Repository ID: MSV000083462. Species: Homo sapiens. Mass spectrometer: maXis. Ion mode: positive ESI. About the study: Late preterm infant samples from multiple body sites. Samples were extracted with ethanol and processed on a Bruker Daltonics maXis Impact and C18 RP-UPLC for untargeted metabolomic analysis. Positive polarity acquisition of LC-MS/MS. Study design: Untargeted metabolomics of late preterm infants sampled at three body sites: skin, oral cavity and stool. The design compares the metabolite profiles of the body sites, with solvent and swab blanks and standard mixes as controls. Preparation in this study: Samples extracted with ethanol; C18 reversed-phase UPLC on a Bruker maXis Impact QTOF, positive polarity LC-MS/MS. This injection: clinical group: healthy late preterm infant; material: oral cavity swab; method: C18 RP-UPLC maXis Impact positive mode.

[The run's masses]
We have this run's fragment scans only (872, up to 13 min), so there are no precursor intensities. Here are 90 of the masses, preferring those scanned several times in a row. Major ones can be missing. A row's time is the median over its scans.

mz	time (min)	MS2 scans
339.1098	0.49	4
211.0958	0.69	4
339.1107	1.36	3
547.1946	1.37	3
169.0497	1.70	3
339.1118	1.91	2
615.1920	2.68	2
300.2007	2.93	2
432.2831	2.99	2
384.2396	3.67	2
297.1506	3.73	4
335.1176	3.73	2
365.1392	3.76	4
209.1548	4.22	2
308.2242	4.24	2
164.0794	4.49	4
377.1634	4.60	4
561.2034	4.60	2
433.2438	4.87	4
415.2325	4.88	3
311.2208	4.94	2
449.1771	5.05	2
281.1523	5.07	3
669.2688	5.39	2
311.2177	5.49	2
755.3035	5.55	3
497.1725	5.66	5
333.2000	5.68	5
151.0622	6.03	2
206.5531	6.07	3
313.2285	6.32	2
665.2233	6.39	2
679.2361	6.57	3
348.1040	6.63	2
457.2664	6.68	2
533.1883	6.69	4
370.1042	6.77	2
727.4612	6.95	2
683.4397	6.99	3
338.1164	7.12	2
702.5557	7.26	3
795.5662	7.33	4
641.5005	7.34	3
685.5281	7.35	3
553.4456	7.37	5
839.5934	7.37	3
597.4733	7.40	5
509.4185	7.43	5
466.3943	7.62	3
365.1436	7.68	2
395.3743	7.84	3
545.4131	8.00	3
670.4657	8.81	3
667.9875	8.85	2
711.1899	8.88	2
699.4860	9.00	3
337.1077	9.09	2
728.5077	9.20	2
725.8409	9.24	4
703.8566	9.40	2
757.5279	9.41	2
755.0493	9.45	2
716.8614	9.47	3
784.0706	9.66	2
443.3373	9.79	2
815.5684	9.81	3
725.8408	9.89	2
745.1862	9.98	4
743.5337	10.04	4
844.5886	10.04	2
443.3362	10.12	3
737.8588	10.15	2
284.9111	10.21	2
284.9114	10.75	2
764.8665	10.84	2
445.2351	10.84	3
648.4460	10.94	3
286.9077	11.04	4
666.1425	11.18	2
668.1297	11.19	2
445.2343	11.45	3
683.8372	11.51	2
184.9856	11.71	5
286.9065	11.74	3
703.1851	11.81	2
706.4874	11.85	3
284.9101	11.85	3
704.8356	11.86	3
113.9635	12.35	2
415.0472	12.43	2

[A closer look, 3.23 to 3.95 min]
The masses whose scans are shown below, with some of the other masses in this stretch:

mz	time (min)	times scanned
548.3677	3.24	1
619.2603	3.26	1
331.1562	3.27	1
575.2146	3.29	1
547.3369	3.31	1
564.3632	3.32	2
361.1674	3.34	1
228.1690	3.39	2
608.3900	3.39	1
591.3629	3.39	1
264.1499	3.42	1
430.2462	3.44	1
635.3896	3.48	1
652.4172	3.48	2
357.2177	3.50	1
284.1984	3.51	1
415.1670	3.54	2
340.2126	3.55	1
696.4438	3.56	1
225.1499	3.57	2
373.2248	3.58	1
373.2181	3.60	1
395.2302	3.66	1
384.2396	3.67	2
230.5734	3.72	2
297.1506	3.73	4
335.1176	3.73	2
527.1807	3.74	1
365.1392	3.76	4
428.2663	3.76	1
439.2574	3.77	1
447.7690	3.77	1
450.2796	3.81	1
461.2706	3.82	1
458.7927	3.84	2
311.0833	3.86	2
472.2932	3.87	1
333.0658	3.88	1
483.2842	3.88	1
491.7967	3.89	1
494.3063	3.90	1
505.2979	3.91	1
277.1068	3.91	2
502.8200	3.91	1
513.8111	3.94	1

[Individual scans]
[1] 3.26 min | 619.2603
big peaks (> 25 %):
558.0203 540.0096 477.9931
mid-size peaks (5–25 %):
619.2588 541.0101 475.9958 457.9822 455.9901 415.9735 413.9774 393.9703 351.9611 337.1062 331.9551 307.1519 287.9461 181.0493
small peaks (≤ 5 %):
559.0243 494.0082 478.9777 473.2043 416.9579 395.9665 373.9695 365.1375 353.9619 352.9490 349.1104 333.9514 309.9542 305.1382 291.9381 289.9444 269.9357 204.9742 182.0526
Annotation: Ion formula C26H44NaO15+; adduct and structure open. Another ion of the same compound would help confirm this. Some main peaks are unassigned, so the spectrum may be mixed.

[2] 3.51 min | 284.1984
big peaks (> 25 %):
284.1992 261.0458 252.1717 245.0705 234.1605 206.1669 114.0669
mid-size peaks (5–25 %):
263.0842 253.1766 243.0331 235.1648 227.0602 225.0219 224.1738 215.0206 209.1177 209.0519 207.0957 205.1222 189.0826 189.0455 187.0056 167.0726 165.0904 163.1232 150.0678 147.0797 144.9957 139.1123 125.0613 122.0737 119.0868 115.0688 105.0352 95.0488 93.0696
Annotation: Ion C14H26N3O3+, likely [M+H]+ of C14H25N3O3; structure open. A better scan would help confirm this.
Fragment ions: 284.1992: C14H26N3O3+ (precursor); 252.1717: C13H22N3O2+ loss of CH4O; 234.1605: C13H20N3O+; 224.1738: C12H22N3O+ loss of C2H4O2; 209.1177: C12H17O3+ loss of C2H9N3; 205.1222: C13H17O2+; 167.0726: C9H11O3+; 165.0904: C10H13O2+; 163.1232: C10H15N2+; 147.0797: C10H11O+; 139.1123: C9H15O+; 125.0613: C7H9O2+; 119.0868: C9H11+; 114.0669: C4H8N3O+; 105.0352: C7H5O+; 95.0488: C6H7O+; 93.0696: C7H9+

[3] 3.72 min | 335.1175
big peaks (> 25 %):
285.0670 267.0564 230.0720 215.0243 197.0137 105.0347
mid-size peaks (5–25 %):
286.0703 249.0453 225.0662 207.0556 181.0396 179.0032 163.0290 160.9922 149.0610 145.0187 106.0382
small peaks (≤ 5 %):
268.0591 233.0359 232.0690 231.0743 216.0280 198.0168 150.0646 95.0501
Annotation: Neutral losses: C5H8 to 267.0564. Candidate ion formulas, none certain: C15H19N4O3S+, score 0.39. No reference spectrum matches.

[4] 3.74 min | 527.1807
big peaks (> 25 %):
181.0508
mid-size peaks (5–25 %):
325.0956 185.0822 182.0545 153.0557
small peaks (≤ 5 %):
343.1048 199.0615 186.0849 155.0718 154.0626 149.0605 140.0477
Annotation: Tentatively COc1cc(C(=O)OCC2OC(Oc3cc(OC)c(OC)c(OC)c3)C(O)C(O)C2O)cc(OC)c1O or a related isomer (C24H30O13, [M+H]+). Likely class: Tannins.
Candidates for C24H30O13 [M+H]+, with the chance of each: COc1cc(C(=O)OCC2OC(Oc3cc(OC)c(OC)c(OC)c3)C(O)C(O)C2O)cc(OC)c1O: 12%; COc1cc(OC)c(OC2OC(COC(=O)c3cc(OC)c(O)c(OC)c3)C(O)C(O)C2O)c(OC)c1 (in silico): 4%; something else: 84%
Fragment ions: 325.0956: C15H17O8+; 199.0615: C9H11O5+; 185.0822: C9H13O4+; 181.0508: C9H9O4+; 153.0557: C8H9O3+

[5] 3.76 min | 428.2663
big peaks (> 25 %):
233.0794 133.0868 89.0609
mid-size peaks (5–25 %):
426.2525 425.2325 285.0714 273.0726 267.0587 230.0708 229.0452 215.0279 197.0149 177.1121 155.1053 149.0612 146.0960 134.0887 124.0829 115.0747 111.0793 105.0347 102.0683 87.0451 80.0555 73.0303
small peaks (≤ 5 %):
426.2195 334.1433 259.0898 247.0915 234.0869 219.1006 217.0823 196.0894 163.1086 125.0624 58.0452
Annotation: By mass alone: 89.0609 C4H9O2+, 87.0451 C4H7O2+, 73.0303 C3H5O2+. Formula: undetermined. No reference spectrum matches.

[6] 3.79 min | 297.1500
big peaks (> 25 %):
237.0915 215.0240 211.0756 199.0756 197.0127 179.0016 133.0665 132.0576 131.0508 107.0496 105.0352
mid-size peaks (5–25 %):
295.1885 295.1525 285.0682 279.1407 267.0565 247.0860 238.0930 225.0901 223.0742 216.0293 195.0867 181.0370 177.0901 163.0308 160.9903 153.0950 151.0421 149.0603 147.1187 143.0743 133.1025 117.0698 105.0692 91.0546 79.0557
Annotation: Ion C19H21O3+, likely [M+H]+ of C19H20O3; structure open.
Candidates for C19H20O3 [M+H]+, with the chance of each: acerogenin C, O=C1CCCCc2ccc(O)c(c2)Oc2ccc(cc2)CC1: 9%; Acerogenin L, O=C1CCCCc2ccc(cc2)Oc2cc(ccc2O)CC1: 8%; something else: 83%
Fragment ions: 279.1407: C19H19O2+ loss of H2O; 237.0915: C16H13O2+ loss of C3H8O; 225.0901: C15H13O2+ loss of C4H8O; 223.0742: C15H11O2+ loss of C4H10O; 211.0756: C14H11O2+ loss of C5H10O; 199.0756: C13H11O2+ loss of C6H10O; 177.0901: C11H13O2+; 149.0603: C9H9O2+; 147.1187: C11H15+; 133.1025: C10H13+; 133.0665: C9H9O+; 131.0508: C9H7O+; 117.0698: C9H9+; 107.0496: C7H7O+; 105.0692: C8H9+; 105.0352: C7H5O+; 91.0546: C7H7+; 79.0557: C6H7+

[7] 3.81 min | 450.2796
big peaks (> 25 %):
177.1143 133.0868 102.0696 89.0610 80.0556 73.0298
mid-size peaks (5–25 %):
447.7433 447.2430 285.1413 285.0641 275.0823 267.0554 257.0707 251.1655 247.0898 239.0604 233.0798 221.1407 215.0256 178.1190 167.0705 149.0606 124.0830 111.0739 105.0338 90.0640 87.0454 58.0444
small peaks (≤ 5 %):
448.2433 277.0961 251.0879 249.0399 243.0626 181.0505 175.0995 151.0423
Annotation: By mass alone: 89.0610 C4H9O2+, 87.0454 C4H7O2+, 73.0298 C3H5O2+. Formula: undetermined. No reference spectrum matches.

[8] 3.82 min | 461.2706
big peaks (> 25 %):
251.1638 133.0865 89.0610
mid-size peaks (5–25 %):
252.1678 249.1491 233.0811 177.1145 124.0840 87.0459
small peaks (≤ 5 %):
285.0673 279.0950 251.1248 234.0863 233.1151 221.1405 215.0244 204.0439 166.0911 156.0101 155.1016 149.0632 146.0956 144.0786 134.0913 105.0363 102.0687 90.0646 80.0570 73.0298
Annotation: By mass alone: 89.0610 C4H9O2+, 87.0459 C4H7O2+. Formula: undetermined. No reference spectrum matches.

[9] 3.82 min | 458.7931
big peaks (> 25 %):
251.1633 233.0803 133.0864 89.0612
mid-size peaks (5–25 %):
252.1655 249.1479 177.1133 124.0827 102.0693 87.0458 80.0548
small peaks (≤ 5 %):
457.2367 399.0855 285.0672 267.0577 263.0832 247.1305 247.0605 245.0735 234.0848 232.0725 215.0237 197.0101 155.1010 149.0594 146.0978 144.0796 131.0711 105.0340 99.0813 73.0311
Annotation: By mass alone: 89.0612 C4H9O2+, 87.0458 C4H7O2+. Formula: undetermined. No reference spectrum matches.

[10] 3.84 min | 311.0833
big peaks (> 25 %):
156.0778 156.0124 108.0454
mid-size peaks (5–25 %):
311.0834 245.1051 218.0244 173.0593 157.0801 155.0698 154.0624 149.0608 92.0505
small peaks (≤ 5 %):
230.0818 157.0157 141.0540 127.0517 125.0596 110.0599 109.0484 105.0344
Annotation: [M+H]+ of C12H14N4O4S, probably Sulfadimethoxine, COc1cc(NS(=O)(=O)c2ccc(N)cc2)nc(OC)n1. Likely class: Benzene and substituted derivatives.
Candidates for C12H14N4O4S [M+H]+, with the chance of each: Sulfadimethoxine, COc1cc(NS(=O)(=O)c2ccc(N)cc2)nc(OC)n1: 79%; sulphamoprine, COc1cc(OC)nc(NS(=O)(=O)c2ccc(N)cc2)n1: 9%; Sulfadoxine, COc1ncnc(NS(=O)(=O)c2ccc(N)cc2)c1OC: 5%; something else: 7%
Fragment ions: 311.0834: C12H15N4O4S+ (precursor); 245.1051: C12H13N4O2+ loss of H2O2S; 218.0244: C6H8N3O4S+ (piece *S(=O)(=O)Nc1cc(OC)nc(OC)n1); 156.0778: C6H10N3O2+ (piece *Nc1cc(OC)nc(OC)n1); 156.0124: C6H6NO2S+ (piece *S(=O)(=O)c1ccc(N)cc1); 155.0698: C8H11O3+; 154.0624: C6H8N3O2+ (piece *Nc1cc(OC)nc(OC)n1); 149.0608: C9H9O2+; 141.0540: C7H9O3+; 108.0454: C6H6NO+; 92.0505: C6H6N+ (piece *c1ccc(N)cc1)

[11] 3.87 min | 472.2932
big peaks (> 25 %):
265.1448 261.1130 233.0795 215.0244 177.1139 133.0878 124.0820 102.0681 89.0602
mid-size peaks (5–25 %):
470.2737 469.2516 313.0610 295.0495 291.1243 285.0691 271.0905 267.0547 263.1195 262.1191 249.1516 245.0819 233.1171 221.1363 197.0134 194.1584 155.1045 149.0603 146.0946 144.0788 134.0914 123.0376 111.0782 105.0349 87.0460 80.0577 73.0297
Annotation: Tentative composition C24H42NO8+. A better scan would help confirm this.
Fragment ions: 265.1448: C15H21O4+; 245.0819: C14H13O4+; 233.1171: C14H17O3+; 233.0795: C13H13O4+; 221.1363: C10H21O5+; 177.1139: C8H17O4+; 149.0603: C9H9O2+; 133.0878: C6H13O3+; 105.0349: C7H5O+; 89.0602: C4H9O2+; 87.0460: C4H7O2+; 73.0297: C3H5O2+

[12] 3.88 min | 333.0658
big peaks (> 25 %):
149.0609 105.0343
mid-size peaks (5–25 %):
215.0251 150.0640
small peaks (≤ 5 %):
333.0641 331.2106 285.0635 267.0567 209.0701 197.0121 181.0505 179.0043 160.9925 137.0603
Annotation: Elutes with scan 10, and together they fit one molecule, C12H14N4O4S, as [M+H]+ there and [M+Na]+ here. [M+Na]+ of C12H14N4O4S, probably Sulfadimethoxine, COc1cc(NS(=O)(=O)c2ccc(N)cc2)nc(OC)n1. Likely class: Benzene and substituted derivatives. Another ion of the same compound would help confirm this.
Fragment ions: 333.0641: C12H14N4NaO4S+ (precursor); 149.0609: C9H9O2+; 105.0343: C7H5O+

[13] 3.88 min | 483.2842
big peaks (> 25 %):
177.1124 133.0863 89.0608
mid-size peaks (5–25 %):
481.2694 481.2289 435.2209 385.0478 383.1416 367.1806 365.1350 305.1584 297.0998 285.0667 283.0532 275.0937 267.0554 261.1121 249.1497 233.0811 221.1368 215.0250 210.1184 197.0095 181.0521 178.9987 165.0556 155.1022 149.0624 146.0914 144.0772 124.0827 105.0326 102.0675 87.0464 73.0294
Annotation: Tentative composition C22H43O11+.
Fragment ions: 435.2209: C20H35O10+; 305.1584: C14H25O7+; 261.1121: C15H17O4+; 249.1497: C15H21O3+; 233.0811: C13H13O4+; 221.1368: C10H21O5+; 197.0095: C8H5O6+; 177.1124: C8H17O4+; 165.0556: C9H9O3+; 133.0863: C6H13O3+; 105.0326: C7H5O+; 89.0608: C4H9O2+; 73.0294: C3H5O2+

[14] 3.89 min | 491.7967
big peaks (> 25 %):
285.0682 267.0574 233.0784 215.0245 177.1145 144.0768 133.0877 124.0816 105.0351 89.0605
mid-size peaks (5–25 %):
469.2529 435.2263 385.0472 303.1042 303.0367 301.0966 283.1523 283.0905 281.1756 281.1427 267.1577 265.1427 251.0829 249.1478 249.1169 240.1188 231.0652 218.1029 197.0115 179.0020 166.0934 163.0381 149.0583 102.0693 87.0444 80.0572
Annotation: By mass alone: 89.0605 C4H9O2+, 87.0444 C4H7O2+. Formula: undetermined. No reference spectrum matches.

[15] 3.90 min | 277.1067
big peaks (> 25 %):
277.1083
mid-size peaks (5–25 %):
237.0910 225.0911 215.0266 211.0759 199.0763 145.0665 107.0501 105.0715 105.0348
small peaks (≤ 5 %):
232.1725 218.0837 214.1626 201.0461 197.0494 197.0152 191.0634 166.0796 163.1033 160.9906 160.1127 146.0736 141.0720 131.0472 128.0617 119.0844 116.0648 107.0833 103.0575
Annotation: Tentative composition C15H17O5+.

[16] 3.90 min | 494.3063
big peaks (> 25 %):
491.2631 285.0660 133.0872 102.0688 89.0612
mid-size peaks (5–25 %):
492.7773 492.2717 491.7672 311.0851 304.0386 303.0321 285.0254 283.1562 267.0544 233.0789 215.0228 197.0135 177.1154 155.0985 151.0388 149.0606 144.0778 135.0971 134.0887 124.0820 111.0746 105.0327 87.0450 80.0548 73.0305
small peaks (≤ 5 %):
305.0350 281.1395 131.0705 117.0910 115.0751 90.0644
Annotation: By mass alone: 89.0612 C4H9O2+, 87.0450 C4H7O2+. Formula: undetermined. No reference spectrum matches.

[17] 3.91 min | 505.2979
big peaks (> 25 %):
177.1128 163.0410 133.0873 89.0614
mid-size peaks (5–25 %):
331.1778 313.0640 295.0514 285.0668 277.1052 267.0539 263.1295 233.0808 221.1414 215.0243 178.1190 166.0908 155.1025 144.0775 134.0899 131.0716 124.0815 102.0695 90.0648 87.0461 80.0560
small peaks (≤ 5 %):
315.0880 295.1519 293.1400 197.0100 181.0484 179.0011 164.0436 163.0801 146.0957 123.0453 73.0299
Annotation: By mass alone: 89.0614 C4H9O2+, 87.0461 C4H7O2+. Formula: undetermined. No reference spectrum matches.

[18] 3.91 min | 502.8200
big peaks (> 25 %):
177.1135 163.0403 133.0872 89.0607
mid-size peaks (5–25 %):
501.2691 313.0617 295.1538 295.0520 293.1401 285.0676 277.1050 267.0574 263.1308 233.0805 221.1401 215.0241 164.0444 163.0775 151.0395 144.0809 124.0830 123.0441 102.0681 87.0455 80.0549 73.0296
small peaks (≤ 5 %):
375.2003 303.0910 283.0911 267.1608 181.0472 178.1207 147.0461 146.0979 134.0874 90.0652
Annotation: By mass alone: 89.0607 C4H9O2+, 87.0455 C4H7O2+, 73.0296 C3H5O2+. Formula: undetermined. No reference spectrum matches.

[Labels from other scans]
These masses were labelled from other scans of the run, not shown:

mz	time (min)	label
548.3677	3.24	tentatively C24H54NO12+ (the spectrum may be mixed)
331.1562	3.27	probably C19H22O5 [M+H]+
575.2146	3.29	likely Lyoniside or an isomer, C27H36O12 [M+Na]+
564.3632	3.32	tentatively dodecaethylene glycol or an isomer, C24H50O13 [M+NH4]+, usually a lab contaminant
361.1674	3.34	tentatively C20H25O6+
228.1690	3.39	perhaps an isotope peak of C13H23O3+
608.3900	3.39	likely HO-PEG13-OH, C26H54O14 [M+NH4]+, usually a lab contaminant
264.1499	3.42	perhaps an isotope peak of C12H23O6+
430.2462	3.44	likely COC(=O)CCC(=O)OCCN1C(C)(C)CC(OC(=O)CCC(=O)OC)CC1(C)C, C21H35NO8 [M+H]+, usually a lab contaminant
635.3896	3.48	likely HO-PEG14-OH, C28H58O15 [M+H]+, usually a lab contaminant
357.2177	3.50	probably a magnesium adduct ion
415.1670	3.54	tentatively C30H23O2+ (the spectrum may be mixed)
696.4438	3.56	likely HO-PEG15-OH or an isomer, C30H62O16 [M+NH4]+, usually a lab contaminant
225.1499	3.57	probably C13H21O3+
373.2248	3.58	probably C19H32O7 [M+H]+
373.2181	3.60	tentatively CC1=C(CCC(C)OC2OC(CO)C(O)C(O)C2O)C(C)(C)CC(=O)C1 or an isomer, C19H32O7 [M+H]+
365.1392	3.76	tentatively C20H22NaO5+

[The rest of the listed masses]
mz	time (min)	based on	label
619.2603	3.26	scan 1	probably C26H44NaO15+ (the spectrum may be mixed)
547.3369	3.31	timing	probably [M+H]+ of the molecule that gives 564.3632 (tentatively dodecaethylene glycol or an isomer), usually a lab contaminant
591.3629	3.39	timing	probably [M+H]+ of the molecule that gives 608.3900 (likely HO-PEG13-OH), usually a lab contaminant
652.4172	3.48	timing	probably [M+NH4]+ of the molecule that gives 635.3896 (likely HO-PEG14-OH), usually a lab contaminant
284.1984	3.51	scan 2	probably C14H25N3O3 [M+H]+
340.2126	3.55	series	probably a PEG-type polymer or detergent, in a series with steps of C2H4O
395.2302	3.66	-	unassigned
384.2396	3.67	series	probably a PEG-type polymer or detergent, in a series with steps of C2H4O
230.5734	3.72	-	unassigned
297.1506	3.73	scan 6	probably C19H20O3 [M+H]+
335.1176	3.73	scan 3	unassigned
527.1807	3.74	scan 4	tentatively COc1cc(C(=O)OCC2OC(Oc3cc(OC)c(OC)c(OC)c3)C(O)C(O)C2O)cc(OC)c1O or an isomer, C24H30O13 [M+H]+
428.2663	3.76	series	probably a PEG-type polymer or detergent, in a series with steps of C2H4O
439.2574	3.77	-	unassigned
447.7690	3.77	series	probably a PEG-type polymer or detergent, in a series with steps of C2H4O
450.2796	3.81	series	probably a PEG-type polymer or detergent, in a series with steps of C2H4O
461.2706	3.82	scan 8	unassigned
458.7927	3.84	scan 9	unassigned
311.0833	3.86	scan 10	likely Sulfadimethoxine, C12H14N4O4S [M+H]+, often an added standard
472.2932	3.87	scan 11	tentatively C24H42NO8+, in a PEG-type series, so probably a contaminant
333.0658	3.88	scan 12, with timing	probably [M+Na]+ of the molecule that gives 311.0833 (likely Sulfadimethoxine), often an added standard
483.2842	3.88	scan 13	tentatively C22H43O11+
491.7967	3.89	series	probably a PEG-type polymer or detergent, in a series with steps of C2H4O
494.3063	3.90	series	probably a PEG-type polymer or detergent, in a series with steps of C2H4O
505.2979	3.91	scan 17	unassigned
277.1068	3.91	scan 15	tentatively C15H17O5+
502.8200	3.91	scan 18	unassigned
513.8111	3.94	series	probably a PEG-type polymer or detergent, in a series with steps of C2H4O

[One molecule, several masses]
- At 3.32 min, 2 masses probably come from one molecule, tentatively dodecaethylene glycol or an isomer (C24H50O13), usually a lab contaminant: 564.3632 [M+NH4]+ and 547.3369 [M+H]+.
- At 3.39 min, 2 masses probably come from one molecule, likely HO-PEG13-OH (C26H54O14), usually a lab contaminant: 608.3900 [M+NH4]+ and 591.3629 [M+H]+.
- At 3.48 min, 2 masses probably come from one molecule, likely HO-PEG14-OH (C28H58O15), usually a lab contaminant: 635.3896 [M+H]+ and 652.4172 [M+NH4]+.
- At 3.86 min, 2 masses probably come from one molecule, likely Sulfadimethoxine (C12H14N4O4S), often an added standard: 311.0833 [M+H]+ and 333.0658 [M+Na]+.